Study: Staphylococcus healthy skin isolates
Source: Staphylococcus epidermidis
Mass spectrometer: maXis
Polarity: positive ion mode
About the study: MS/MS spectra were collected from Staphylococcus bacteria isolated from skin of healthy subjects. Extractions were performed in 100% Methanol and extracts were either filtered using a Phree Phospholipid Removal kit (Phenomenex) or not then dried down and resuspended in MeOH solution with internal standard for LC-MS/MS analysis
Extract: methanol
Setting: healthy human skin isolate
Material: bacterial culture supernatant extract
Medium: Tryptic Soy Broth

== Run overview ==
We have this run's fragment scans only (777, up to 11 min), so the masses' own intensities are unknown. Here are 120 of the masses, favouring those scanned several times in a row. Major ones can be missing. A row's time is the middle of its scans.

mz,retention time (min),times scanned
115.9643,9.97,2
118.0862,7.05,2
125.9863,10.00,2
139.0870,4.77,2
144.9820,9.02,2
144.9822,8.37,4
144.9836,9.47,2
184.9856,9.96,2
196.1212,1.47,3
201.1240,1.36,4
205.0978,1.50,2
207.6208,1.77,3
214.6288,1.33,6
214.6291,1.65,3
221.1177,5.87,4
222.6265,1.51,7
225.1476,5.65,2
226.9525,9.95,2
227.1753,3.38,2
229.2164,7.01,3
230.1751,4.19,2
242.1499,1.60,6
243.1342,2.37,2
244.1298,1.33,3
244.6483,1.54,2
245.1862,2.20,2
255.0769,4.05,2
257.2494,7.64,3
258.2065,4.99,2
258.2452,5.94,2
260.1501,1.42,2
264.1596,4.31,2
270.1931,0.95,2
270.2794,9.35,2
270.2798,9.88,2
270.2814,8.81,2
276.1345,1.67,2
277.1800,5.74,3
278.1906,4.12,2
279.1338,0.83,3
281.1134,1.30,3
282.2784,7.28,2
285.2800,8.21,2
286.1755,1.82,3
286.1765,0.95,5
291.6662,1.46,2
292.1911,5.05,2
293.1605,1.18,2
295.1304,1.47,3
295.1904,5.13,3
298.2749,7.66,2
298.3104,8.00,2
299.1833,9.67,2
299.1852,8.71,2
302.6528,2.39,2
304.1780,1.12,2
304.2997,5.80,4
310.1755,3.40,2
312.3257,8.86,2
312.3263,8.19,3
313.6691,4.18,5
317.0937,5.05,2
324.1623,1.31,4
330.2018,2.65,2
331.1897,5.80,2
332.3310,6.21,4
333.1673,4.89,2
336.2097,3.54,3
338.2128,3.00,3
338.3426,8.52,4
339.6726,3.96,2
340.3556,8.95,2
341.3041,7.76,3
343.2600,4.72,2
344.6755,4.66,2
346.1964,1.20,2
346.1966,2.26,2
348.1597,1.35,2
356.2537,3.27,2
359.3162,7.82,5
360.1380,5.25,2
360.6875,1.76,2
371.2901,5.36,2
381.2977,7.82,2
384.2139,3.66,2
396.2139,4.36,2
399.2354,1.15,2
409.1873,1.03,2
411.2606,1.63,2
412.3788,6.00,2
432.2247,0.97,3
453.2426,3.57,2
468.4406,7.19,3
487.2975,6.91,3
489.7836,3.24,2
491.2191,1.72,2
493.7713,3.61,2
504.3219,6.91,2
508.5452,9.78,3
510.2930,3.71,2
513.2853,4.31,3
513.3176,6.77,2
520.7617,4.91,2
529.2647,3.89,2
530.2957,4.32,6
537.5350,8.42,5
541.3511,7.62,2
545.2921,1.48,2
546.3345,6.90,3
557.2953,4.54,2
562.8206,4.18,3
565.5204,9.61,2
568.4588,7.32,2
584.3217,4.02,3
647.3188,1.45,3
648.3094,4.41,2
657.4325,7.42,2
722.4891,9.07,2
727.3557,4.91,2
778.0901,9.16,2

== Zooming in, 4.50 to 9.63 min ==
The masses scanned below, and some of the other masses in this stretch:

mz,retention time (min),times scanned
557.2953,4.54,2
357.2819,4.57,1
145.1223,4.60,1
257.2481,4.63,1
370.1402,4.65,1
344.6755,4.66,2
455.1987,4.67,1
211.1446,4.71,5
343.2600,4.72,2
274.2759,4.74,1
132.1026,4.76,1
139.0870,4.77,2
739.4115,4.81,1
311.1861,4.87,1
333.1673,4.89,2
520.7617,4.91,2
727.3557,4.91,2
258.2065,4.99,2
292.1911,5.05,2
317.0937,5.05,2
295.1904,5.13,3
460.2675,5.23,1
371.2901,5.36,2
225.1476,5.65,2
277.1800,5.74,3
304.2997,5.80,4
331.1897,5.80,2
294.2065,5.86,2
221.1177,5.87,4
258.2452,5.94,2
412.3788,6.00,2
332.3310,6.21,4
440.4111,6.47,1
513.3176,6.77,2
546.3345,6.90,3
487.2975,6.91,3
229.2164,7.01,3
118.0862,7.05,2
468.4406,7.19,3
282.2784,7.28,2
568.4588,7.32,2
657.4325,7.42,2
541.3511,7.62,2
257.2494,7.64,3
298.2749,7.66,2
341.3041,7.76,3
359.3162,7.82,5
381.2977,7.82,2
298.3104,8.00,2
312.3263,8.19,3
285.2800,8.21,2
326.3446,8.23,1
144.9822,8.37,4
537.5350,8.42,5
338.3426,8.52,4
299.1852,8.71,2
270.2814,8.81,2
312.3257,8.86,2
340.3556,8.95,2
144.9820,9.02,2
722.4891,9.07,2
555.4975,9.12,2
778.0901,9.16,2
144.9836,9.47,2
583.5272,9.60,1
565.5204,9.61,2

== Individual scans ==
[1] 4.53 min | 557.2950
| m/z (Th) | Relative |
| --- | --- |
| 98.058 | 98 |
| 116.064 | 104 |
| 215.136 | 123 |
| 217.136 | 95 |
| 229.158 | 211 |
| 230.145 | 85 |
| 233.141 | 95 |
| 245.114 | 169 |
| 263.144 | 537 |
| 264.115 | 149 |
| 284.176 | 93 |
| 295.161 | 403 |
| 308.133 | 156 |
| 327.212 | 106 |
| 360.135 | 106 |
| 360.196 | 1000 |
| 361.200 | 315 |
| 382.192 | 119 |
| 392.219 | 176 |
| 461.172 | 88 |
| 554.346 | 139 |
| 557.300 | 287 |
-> Ion C29H41N4O7+, likely [M+H]+ of C29H40N4O7; structure open. This scan alone may not settle the call.
Peak assignments:
557.300: C29H41N4O7+ precursor
360.196: C24H26NO2+
295.161: C10H23N4O6+
284.176: C17H22N3O+
264.115: C16H14N3O+
263.144: C19H19O+
233.141: C12H17N4O+
229.158: C16H21O+
217.136: C13H17N2O+

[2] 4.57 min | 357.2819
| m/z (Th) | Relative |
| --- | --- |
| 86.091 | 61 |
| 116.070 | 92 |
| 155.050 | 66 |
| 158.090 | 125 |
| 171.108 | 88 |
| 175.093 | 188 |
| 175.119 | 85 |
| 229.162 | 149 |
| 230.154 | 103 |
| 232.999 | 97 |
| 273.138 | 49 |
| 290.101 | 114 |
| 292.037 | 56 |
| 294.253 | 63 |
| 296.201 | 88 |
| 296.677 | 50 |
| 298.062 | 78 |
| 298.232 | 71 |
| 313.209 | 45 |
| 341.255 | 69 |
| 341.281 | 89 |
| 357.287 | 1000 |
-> Tentative composition C18H37N4O3+. This scan alone may not settle the call.

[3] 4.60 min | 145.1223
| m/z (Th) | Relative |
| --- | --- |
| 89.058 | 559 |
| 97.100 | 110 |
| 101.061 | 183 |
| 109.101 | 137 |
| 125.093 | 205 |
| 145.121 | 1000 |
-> Ion C8H17O2+, likely [M+H]+ of C8H16O2; structure open.
Peak assignments:
145.121: C8H17O2+ precursor
109.101: C8H13+ loss of 2 H2O
101.061: C5H9O2+ loss of C3H8
97.100: C7H13+ loss of CH4O2
Structure candidates for C8H16O2 [M+H]+, most likely first:
octanoate, CCCCCCCC(=O)O (0.38)
Valproic acid, CCCC(CCC)C(=O)O (0.11)
6-Methylheptanoic acid, CC(C)CCCCC(=O)O (0.10)
Methyl heptanoate, CCCCCCC(=O)OC (0.07)
5-Methylheptanoic acid, CCC(C)CCCC(=O)O (0.06)
none of these (0.28)

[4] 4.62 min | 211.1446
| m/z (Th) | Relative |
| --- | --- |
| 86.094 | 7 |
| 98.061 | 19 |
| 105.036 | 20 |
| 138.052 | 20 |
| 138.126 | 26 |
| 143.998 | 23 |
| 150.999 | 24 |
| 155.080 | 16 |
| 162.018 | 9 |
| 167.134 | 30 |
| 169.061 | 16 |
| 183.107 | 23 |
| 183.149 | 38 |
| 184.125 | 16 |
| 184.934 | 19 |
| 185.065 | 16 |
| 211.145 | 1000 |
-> Tentative composition C11H19N2O2+. This scan alone may not settle the call.

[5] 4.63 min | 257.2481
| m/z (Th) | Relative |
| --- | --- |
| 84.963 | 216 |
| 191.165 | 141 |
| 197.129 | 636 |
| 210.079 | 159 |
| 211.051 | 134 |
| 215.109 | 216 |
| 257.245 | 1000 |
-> Tentative composition C16H33O2+. This scan alone may not settle the call.

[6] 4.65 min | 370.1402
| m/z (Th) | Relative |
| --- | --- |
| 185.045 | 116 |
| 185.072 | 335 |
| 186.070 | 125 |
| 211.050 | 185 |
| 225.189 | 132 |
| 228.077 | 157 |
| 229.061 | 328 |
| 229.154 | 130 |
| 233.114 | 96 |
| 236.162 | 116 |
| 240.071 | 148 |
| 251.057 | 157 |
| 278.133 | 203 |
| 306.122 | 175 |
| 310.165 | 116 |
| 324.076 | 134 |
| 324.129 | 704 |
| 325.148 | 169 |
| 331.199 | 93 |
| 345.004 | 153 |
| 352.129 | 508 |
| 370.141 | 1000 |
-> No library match. Formula candidates: C16H24N3O5S+, score 0.10. Precursor loses H2O to 352.129.

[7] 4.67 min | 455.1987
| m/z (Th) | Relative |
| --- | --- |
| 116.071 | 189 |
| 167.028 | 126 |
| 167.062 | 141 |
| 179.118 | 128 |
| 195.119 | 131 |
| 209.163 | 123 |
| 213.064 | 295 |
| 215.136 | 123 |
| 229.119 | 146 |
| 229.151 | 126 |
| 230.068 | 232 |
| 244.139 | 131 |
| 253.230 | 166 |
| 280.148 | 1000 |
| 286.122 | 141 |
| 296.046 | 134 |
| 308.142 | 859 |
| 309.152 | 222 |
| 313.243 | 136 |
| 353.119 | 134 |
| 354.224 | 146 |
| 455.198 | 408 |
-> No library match. Formula: undetermined. Small ions: 116.071 C5H10NO2+.

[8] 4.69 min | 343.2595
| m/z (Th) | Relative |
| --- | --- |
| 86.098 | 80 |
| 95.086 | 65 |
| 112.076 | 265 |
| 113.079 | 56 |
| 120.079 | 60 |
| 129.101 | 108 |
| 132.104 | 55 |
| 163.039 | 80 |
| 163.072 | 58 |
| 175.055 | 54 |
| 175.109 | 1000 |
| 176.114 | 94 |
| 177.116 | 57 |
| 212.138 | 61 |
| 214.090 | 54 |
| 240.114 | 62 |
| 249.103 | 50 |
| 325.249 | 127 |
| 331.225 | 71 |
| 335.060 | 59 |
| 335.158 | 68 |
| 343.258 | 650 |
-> Tentative composition C18H35N2O4+. This scan alone may not settle the call.
Peak assignments:
343.258: C18H35N2O4+ precursor
325.249: C18H33N2O3+ loss of H2O
175.109: C7H15N2O3+
163.072: C5H11N2O4+
163.039: C9H7O3+
132.104: C6H14NO2+
129.101: C6H13N2O+
112.076: C6H10NO+
95.086: C7H11+
86.098: C5H12N+

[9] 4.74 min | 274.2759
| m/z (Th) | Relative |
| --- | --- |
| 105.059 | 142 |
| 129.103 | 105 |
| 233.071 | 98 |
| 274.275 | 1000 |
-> Tentative composition C16H36NO2+. This scan alone may not settle the call.

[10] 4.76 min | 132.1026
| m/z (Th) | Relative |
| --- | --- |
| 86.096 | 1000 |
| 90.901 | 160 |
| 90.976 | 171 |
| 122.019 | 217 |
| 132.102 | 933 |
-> Ion C6H14NO2+, likely [M+H]+ of C6H13NO2; structure open. Likely class: Carboxylic acids and derivatives.
Peak assignments:
132.102: C6H14NO2+ precursor
86.096: C5H12N+ loss of CH2O2
Structure candidates for C6H13NO2 [M+H]+, most likely first:
Leucine, CC(C)CC(N)C(=O)O (0.30)
Isoleucine, CCC(C)C(N)C(=O)O (0.04)
none of these (0.66)

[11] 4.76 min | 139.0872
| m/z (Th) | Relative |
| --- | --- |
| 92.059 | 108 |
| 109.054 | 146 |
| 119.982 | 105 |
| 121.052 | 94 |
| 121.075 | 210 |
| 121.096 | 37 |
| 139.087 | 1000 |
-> The ion is C7H11N2O+. This scan alone may not settle the call.

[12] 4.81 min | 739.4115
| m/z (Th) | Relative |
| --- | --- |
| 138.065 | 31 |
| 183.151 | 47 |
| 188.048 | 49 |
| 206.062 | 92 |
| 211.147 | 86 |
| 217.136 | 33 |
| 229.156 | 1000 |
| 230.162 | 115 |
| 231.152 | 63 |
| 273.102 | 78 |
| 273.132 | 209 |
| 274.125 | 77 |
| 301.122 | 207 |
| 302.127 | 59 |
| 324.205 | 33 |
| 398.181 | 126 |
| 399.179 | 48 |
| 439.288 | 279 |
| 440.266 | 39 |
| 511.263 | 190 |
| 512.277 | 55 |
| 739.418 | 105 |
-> Tentative composition C37H55N8O8+.
Peak assignments:
739.418: C37H55N8O8+ precursor
211.147: C16H19+
183.151: C10H19N2O+

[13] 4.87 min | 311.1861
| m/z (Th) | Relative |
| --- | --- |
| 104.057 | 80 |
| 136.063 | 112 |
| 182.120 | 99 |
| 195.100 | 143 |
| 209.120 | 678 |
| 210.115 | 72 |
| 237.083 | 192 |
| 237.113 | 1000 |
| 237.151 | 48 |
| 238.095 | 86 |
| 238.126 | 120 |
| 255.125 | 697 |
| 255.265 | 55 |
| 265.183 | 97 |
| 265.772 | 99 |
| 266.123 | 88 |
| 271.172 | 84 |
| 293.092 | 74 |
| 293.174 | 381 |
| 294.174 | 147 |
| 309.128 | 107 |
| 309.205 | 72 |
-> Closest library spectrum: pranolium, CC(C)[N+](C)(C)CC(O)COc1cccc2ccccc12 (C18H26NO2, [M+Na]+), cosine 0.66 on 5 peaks; too weak to name it. Formula candidates: C16H28N2O2P+, score 0.36; C18H23N4O+, score 0.22. Precursor loses H2O to 293.174, C4H8 to 255.125.

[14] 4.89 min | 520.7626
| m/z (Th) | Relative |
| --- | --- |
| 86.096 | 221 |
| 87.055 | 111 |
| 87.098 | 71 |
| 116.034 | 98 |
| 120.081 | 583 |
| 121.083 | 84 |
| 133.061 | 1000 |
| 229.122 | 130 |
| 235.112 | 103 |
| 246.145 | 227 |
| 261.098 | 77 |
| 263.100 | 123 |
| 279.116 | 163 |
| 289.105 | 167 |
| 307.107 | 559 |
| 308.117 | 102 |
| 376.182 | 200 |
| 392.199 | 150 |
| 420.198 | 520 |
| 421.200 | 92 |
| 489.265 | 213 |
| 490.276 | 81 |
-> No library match. Formula: undetermined. Small ions: 87.055 C3H7N2O+, 86.096 C5H12N+.

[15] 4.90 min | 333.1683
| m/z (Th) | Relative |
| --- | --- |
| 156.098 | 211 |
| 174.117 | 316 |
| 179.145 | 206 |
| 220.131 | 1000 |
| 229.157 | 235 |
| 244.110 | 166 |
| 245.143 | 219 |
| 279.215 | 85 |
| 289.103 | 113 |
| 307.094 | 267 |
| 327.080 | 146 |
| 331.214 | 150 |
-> Tentative composition C17H26NaO5+. Another ion of the same compound would help confirm this.

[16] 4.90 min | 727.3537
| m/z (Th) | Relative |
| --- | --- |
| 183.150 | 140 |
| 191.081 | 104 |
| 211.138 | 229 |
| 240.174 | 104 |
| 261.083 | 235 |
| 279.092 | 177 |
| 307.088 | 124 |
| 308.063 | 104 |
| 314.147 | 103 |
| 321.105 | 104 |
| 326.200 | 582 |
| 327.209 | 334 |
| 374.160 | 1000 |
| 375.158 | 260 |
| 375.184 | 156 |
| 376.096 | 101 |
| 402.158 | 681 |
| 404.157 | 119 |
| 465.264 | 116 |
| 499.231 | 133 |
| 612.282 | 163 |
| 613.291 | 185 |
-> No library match. Formula: undetermined.

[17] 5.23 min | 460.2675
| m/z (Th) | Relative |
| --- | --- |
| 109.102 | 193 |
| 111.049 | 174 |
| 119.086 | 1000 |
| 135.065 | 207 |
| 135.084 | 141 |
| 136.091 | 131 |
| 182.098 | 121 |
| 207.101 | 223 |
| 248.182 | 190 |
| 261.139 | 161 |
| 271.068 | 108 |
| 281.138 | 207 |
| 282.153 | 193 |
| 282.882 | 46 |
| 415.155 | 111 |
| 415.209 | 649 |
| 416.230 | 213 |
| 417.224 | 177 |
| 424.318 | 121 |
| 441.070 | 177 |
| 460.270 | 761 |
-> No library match. Formula: undetermined. Precursor loses C2H7N to 415.209. Small ions: 109.102 C8H13+.

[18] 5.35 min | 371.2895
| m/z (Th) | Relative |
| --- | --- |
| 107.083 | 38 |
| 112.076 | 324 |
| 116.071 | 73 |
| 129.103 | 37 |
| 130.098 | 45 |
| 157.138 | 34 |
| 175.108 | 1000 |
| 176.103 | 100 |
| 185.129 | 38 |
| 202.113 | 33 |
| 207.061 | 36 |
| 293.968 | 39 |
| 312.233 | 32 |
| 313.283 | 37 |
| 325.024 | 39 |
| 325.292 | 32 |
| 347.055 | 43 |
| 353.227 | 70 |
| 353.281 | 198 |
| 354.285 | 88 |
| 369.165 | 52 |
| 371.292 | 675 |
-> Ion C20H39N2O4+, likely [M+H]+ of C20H38N2O4; structure open.
Peak assignments:
371.292: C20H39N2O4+ precursor
353.281: C20H37N2O3+ loss of H2O
175.108: C7H15N2O3+
116.071: C5H10NO2+
112.076: C6H10NO+
Structure candidates for C20H38N2O4 [M+H]+, most likely first:
CCCCCCCCCCCCC(=O)NC(CCCNC(C)=O)C(=O)O (in silico) (0.15)
CCCCCCCCCCCCC(=O)NCCCC(NC(C)=O)C(=O)O (in silico) (0.07)
none of these (0.78)

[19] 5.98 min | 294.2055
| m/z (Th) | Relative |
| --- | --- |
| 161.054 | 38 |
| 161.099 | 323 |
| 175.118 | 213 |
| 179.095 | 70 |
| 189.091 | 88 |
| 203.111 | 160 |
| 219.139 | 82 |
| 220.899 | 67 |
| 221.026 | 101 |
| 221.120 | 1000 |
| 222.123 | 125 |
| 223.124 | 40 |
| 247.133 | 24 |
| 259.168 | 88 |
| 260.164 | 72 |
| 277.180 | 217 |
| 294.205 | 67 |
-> Ion C17H28NO3+, likely [M+H]+ of C17H27NO3; structure open.
Peak assignments:
294.205: C17H28NO3+ precursor
277.180: C17H25O3+ loss of NH3
260.164: C16H22NO2+
259.168: C17H23O2+ loss of H2O + NH3
221.120: C13H17O3+ loss of C4H11N
219.139: C14H19O2+ loss of C3H9NO

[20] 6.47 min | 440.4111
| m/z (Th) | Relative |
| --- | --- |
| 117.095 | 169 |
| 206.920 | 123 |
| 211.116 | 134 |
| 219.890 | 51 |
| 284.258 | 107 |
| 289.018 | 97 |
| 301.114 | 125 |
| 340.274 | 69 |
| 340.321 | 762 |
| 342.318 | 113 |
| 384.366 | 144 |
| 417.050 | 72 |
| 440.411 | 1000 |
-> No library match. Formula candidates: C27H54NO3+, score 0.52. If right, neutral C27H53NO3, [M+H]+. Assuming C27H54NO3+: assigned ions: 342.318 C24H40N+, 340.321 C21H42NO2+, 284.258 C17H34NO2+.

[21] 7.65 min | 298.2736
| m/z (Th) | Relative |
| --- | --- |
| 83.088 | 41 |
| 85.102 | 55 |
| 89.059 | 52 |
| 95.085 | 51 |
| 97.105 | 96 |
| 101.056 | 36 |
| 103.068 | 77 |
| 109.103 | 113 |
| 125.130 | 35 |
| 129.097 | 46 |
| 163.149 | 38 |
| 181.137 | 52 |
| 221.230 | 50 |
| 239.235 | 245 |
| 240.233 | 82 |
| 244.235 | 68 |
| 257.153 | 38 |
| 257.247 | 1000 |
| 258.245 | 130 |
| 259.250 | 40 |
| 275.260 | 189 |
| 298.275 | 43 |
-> The ion is C18H36NO2+.
Peak assignments:
298.275: C18H36NO2+ precursor
258.245: C15H32NO2+ loss of C3H4
257.247: C16H33O2+ loss of C2H3N
240.233: C15H30NO+ loss of C3H6O
239.235: C16H31O+ loss of C2H5NO
95.085: C7H11+
85.102: C6H13+

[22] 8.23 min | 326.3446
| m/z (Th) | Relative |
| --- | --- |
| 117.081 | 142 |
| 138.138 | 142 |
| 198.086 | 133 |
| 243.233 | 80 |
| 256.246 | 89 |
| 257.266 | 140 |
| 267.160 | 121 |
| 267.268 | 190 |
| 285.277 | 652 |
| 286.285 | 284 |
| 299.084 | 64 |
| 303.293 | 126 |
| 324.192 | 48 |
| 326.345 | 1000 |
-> Tentative composition C21H44NO+. This scan alone may not settle the call. Much of the strong signal is not assigned to this ion.

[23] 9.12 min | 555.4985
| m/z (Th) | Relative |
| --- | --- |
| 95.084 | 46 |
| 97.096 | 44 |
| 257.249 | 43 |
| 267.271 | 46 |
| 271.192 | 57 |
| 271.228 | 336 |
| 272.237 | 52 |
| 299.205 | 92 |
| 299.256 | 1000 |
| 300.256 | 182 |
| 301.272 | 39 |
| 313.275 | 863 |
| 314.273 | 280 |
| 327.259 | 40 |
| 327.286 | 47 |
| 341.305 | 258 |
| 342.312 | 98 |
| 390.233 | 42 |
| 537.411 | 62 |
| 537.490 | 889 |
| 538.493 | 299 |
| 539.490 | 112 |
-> Ion C34H67O5+, likely [M+H]+ of C34H66O5; structure open.
Peak assignments:
537.490: C34H65O4+ loss of H2O
341.305: C21H41O3+
327.286: C20H39O3+
313.275: C19H37O3+
299.256: C18H35O3+
271.228: C16H31O3+
271.192: C15H27O4+
267.271: C18H35O+
257.249: C16H33O2+
95.084: C7H11+

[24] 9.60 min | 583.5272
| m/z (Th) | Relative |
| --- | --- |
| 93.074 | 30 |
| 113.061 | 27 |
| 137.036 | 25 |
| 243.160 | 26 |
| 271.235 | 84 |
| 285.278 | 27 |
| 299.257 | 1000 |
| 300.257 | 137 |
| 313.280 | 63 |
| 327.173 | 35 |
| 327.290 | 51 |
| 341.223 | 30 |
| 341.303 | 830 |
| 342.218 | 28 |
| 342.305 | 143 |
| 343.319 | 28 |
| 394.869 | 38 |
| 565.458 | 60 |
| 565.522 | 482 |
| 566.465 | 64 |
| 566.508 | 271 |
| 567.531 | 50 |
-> Tentative composition C36H71O5+.
Peak assignments:
565.522: C36H69O4+ loss of H2O
341.303: C21H41O3+
327.290: C20H39O3+
299.257: C18H35O3+

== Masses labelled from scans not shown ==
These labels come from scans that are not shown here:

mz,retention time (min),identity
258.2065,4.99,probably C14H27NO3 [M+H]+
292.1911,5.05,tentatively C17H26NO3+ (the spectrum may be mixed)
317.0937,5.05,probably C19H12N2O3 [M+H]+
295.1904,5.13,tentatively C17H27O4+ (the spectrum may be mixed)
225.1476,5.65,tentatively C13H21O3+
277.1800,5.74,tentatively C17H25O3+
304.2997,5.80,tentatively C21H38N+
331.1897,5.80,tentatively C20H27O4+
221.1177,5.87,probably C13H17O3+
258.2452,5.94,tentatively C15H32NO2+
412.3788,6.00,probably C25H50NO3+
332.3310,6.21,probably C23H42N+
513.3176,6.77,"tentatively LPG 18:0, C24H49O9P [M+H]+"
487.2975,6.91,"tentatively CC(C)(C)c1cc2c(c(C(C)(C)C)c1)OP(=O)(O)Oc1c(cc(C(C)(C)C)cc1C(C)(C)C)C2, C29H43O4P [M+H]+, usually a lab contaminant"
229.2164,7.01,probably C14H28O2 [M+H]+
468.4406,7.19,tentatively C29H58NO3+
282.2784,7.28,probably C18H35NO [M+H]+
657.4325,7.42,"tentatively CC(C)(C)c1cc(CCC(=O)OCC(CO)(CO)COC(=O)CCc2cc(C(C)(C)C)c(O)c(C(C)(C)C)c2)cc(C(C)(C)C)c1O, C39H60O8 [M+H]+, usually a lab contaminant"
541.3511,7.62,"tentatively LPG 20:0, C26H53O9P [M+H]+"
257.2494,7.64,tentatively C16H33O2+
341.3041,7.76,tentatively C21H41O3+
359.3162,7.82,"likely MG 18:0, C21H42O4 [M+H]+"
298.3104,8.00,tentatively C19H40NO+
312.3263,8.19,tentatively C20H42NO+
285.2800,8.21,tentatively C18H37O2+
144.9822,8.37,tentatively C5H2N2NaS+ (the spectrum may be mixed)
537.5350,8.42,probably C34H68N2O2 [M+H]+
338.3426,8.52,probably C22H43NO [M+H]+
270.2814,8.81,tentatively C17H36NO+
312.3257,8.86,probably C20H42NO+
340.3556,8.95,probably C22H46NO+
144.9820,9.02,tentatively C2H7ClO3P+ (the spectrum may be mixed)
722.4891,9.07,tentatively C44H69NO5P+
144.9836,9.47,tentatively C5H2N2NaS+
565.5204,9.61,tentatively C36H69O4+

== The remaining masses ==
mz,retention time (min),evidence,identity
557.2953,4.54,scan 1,probably C29H40N4O7 [M+H]+
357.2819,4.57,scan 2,tentatively C18H37N4O3+
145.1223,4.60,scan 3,probably C8H16O2 [M+H]+
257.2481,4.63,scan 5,tentatively C16H33O2+
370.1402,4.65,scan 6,unlabelled
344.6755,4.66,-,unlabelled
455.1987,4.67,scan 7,unlabelled
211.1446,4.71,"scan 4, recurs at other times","tentatively C11H19N2O2+ (perhaps background, or a peak's tail)"
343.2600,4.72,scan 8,tentatively C18H35N2O4+
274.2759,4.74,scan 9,tentatively C16H36NO2+
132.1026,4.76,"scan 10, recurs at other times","probably C6H13NO2 [M+H]+ (perhaps background, or a peak's tail)"
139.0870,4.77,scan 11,probably C7H11N2O+
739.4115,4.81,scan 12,tentatively C37H55N8O8+
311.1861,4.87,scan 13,unlabelled
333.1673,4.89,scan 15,tentatively C17H26NaO5+
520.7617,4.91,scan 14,unlabelled
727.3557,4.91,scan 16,unlabelled
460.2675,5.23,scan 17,unlabelled
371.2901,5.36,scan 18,probably C20H38N2O4 [M+H]+
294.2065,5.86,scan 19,probably C17H27NO3 [M+H]+
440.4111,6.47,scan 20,unlabelled
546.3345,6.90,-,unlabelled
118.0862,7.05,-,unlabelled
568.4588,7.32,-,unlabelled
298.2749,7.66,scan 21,C18H36NO2+
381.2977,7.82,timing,probably [M+Na]+ of the molecule that gives 359.3162 (likely MG 18:0)
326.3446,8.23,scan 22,tentatively C21H44NO+ (the spectrum may be mixed)
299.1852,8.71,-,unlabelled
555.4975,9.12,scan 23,probably C34H66O5 [M+H]+
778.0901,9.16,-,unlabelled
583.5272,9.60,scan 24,tentatively C36H71O5+

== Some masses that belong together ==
- At 7.82 min, 2 masses probably come from one molecule, likely MG 18:0 (C21H42O4): 359.3162 [M+H]+ and 381.2977 [M+Na]+.